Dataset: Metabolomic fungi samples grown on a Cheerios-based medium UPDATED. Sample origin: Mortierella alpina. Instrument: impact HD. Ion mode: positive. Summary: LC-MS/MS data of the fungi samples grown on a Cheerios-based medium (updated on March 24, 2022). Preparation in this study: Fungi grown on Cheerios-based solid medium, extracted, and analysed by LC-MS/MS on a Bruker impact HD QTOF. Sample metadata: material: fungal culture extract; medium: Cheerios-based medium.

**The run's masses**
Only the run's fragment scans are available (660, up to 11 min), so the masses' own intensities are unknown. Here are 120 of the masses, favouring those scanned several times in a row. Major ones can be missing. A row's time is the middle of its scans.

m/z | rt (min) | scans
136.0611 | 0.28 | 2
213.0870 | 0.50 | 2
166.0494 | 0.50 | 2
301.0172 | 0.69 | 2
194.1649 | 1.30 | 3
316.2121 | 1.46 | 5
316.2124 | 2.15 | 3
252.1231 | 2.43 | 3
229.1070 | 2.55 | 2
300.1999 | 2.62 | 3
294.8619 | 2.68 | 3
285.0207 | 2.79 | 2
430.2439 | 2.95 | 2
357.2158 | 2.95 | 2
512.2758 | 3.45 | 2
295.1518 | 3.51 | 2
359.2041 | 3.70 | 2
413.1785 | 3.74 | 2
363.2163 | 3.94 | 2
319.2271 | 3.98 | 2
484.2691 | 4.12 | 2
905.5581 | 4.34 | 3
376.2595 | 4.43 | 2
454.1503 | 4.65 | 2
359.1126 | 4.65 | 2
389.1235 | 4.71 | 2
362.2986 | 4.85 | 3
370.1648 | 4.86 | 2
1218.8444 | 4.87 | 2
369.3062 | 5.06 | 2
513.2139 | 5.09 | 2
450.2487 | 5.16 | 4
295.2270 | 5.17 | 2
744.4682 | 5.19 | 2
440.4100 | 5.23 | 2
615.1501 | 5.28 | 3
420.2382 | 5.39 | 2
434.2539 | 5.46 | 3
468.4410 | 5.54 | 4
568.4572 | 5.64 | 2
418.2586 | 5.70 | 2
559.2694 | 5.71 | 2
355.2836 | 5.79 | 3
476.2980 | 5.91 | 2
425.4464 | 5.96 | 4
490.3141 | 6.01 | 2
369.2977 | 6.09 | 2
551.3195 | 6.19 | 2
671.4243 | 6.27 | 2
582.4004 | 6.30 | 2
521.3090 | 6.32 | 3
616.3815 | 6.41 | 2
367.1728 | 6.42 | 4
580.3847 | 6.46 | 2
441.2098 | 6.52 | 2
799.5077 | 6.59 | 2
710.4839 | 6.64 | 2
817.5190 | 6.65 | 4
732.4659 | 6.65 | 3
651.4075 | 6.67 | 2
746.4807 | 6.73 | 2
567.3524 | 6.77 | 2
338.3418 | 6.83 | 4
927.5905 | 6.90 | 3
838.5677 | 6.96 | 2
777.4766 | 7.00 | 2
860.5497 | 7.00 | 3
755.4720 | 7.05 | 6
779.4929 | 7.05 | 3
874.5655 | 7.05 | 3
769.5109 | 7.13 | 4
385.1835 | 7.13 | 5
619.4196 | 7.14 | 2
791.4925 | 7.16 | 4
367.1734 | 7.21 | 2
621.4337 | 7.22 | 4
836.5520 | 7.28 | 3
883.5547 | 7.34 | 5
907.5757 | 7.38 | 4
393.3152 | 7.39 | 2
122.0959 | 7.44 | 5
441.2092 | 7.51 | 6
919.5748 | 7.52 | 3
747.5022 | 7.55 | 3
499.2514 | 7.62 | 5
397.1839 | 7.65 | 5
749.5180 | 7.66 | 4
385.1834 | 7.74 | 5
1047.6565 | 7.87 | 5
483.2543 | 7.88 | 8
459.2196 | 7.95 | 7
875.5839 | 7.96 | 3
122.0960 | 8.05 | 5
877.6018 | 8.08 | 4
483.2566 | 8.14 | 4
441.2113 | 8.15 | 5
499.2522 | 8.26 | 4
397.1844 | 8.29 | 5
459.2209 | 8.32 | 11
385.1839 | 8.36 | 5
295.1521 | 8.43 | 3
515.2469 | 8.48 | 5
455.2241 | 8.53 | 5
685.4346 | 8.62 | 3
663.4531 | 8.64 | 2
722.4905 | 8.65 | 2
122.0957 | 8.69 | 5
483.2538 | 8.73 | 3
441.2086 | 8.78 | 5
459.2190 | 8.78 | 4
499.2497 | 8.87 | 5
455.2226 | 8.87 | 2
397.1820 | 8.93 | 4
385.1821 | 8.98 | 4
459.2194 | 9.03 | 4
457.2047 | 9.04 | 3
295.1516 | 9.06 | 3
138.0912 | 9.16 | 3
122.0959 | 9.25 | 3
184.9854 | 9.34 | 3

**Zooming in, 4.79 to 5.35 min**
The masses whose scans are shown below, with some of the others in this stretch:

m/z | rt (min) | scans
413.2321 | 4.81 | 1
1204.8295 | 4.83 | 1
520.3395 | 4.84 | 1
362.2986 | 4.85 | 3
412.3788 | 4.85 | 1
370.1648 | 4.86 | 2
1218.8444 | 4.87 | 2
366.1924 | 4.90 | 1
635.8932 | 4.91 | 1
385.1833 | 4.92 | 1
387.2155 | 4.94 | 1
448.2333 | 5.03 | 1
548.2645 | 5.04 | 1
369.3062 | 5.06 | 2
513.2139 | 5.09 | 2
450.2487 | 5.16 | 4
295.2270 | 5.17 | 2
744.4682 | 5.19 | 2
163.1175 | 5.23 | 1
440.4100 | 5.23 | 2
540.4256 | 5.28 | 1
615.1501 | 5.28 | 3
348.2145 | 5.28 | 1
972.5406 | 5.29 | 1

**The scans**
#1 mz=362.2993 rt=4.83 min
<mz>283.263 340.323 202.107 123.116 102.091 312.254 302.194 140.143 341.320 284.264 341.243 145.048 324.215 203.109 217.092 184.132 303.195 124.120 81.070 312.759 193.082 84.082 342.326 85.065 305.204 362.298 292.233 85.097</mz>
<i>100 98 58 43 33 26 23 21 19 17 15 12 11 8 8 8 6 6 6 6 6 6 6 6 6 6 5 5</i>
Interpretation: Low-mass fragments fit 140.143 C9H18N+, 123.116 C9H15+, 85.065 C5H9O+, 81.070 C6H9+.

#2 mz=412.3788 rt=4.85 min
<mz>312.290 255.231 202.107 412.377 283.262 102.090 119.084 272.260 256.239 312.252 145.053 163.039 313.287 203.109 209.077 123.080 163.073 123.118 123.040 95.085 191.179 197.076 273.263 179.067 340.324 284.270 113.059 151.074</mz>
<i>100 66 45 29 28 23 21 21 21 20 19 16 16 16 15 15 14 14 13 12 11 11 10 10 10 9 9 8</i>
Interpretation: Best ion formula, uncertain: C25H50NO3+.

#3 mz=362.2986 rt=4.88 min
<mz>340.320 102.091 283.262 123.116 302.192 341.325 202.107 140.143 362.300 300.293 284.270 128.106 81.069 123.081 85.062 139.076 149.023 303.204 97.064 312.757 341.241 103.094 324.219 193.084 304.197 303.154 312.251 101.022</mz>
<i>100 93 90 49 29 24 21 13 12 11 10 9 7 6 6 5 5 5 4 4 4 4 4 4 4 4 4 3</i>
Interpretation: Low-mass fragments fit 140.143 C9H18N+, 123.116 C9H15+, 81.069 C6H9+.

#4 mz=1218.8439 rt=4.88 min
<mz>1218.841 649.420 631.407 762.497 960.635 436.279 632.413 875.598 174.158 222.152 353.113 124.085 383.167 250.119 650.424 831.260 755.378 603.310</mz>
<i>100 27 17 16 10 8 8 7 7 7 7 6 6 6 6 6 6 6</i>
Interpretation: Ion formula C62H112N11O13+; adduct and structure open.

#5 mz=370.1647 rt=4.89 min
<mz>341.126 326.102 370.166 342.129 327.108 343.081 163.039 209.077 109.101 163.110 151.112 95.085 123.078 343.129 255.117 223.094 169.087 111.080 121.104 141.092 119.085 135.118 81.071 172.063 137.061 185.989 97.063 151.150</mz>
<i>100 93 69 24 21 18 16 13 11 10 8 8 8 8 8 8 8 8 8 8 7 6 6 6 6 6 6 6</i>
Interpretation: Low-mass fragments fit 119.085 C9H11+, 111.080 C7H11O+, 109.101 C8H13+, 95.085 C7H11+. Ranked ion formulas (unconfirmed): C21H24NO5+ 0.80. Top candidate: [M+H]+ of C21H23NO5.

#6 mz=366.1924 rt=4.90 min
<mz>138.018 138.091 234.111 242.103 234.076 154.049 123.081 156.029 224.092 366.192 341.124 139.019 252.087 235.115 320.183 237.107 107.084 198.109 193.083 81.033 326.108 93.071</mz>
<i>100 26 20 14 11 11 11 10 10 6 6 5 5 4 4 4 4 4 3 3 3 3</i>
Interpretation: C19H28NO6+; most likely C19H27NO6 as [M+H]+. No structure assigned.
Ranked candidates for C19H27NO6 [M+H]+:
Harzianic acid, CCCC=CC=CC(O)=C1C(=O)C(CC(O)(C(=O)O)C(C)C)N(C)C1=O, p=0.45
not listed, p=0.55

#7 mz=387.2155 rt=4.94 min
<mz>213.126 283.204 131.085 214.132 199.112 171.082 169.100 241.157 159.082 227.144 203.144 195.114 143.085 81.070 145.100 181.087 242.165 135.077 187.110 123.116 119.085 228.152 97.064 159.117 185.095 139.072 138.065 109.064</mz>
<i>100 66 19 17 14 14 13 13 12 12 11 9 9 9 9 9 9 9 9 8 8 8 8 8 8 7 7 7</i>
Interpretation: Neutral losses: C6H10O4 to 241.157. Best ion formula, uncertain: C23H31O5+.
Ranked candidates for C23H30O5 [M+H]+:
Anecortave acetate, CC(=O)OCC(=O)C1(O)CCC2C3CCC4=CC(=O)CCC4(C)C3=CCC21C, p=0.28
CC=C(C)C(=O)OC1CC=C2Cc3occ(C)c3C(OC(=O)CC)C2(C)C1C, p=0.06
CCC(C)=CC(=O)OC1c2c(C)coc2CC2=CCC(OC(C)=O)C(C)C21C, p=0.05
not listed, p=0.61

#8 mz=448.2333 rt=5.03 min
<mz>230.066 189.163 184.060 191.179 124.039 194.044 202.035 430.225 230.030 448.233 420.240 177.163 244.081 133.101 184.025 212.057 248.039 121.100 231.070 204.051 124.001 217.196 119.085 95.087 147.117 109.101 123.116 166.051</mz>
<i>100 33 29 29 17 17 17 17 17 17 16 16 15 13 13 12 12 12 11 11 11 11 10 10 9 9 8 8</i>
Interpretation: C24H34NO7+; most likely C24H33NO7 as [M+H]+. No structure assigned.

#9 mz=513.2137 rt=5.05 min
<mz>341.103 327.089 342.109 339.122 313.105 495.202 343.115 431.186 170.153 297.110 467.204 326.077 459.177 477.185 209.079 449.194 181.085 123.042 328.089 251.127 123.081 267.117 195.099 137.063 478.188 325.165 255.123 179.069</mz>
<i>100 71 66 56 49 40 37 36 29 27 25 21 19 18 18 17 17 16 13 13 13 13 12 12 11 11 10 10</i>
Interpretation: Neutral losses: H2O to 495.202. Best ion formula, uncertain: C29H29N4O5+.

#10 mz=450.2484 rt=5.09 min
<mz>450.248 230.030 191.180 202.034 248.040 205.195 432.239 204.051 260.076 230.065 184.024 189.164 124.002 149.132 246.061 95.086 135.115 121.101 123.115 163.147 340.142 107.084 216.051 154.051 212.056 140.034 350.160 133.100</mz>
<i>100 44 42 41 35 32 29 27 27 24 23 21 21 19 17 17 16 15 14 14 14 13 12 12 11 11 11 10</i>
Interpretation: C24H36NO7+; most likely C24H35NO7 as [M+H]+. No structure assigned.

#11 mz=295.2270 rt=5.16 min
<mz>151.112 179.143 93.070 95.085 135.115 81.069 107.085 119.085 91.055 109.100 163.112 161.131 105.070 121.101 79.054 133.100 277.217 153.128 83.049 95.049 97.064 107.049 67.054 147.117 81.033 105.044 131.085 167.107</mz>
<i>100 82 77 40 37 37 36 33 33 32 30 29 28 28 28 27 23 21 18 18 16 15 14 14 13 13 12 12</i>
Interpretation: Ion formula C18H31O3+; adduct and structure open.

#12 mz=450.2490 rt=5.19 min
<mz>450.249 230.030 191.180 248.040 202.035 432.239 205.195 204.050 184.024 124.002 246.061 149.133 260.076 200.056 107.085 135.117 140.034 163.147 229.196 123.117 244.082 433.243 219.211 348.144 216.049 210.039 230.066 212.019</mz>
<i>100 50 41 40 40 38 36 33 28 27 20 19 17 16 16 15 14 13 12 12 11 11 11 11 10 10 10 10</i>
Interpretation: C24H36NO7+; most likely C24H35NO7 as [M+H]+. No structure assigned.

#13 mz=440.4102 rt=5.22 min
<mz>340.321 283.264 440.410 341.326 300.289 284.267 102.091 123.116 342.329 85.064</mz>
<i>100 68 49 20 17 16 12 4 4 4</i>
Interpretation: C27H54NO3+; most likely C27H53NO3 as [M+H]+. No structure assigned.
Ranked candidates for C27H53NO3 [M+H]+:
CCCCCCCCCCCCCCCC(=O)OCCN1C(C)(C)CC(O)CC1(C)C (in silico), p=0.20
not listed, p=0.80

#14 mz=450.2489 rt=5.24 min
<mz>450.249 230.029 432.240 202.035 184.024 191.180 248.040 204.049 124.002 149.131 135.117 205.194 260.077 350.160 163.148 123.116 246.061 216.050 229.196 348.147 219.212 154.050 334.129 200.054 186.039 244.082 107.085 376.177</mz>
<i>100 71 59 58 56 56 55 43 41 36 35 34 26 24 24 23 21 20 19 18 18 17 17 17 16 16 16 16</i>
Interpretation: C24H36NO7+; most likely C24H35NO7 as [M+H]+. No structure assigned.

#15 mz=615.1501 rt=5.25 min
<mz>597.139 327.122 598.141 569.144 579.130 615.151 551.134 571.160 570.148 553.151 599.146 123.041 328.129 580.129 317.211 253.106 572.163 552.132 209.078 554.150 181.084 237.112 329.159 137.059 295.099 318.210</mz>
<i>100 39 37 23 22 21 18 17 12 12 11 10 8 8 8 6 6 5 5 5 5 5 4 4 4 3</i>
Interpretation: Ion formula C33H27O12+; adduct and structure open.

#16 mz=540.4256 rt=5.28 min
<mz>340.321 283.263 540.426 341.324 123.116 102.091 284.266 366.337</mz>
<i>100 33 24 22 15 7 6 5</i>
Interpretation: C31H58NO6+; most likely C31H57NO6 as [M+H]+. No structure assigned. Likely class: Fatty Acyls.
Ranked candidates for C31H57NO6 [M+H]+:
CCCCCCCCCCCCCCCC(=O)OCCN1C(C)(C)CC(OC(=O)CCC(=O)O)CC1(C)C (in silico), p=0.23
not listed, p=0.77

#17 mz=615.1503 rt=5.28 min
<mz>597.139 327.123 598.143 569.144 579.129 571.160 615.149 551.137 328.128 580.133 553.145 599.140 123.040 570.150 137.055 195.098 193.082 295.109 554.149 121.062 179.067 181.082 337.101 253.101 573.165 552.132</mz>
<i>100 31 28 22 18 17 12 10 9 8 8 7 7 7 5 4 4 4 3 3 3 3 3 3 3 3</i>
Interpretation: Ion formula C33H27O12+; adduct and structure open.

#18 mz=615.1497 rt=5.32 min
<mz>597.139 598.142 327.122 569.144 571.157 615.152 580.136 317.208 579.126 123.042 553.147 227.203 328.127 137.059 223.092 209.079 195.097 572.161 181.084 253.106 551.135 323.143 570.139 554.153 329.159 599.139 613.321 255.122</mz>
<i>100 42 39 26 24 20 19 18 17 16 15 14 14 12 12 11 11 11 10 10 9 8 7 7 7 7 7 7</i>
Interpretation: Ion formula C33H27O12+; adduct and structure open.

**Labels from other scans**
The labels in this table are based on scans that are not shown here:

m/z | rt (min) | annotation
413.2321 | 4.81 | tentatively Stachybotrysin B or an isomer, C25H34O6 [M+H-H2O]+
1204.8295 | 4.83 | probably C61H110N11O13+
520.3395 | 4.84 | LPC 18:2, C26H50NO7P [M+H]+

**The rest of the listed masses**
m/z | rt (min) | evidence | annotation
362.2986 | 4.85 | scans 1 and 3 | not assigned
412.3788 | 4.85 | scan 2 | tentatively C25H50NO3+
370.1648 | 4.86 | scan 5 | not assigned
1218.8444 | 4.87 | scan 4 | probably C62H112N11O13+
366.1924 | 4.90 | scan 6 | probably C19H27NO6 [M+H]+
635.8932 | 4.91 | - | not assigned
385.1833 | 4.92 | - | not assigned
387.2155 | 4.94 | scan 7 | tentatively C23H31O5+
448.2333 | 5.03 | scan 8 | probably C24H33NO7 [M+H]+
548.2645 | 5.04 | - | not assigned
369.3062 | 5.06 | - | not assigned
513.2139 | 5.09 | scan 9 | tentatively C29H29N4O5+
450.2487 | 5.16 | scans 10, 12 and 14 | probably C24H35NO7 [M+H]+
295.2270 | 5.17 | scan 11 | C18H31O3+
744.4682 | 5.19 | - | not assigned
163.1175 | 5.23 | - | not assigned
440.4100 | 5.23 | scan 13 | probably C27H53NO3 [M+H]+
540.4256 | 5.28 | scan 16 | probably C31H57NO6 [M+H]+
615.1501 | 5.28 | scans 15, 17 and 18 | C33H27O12+
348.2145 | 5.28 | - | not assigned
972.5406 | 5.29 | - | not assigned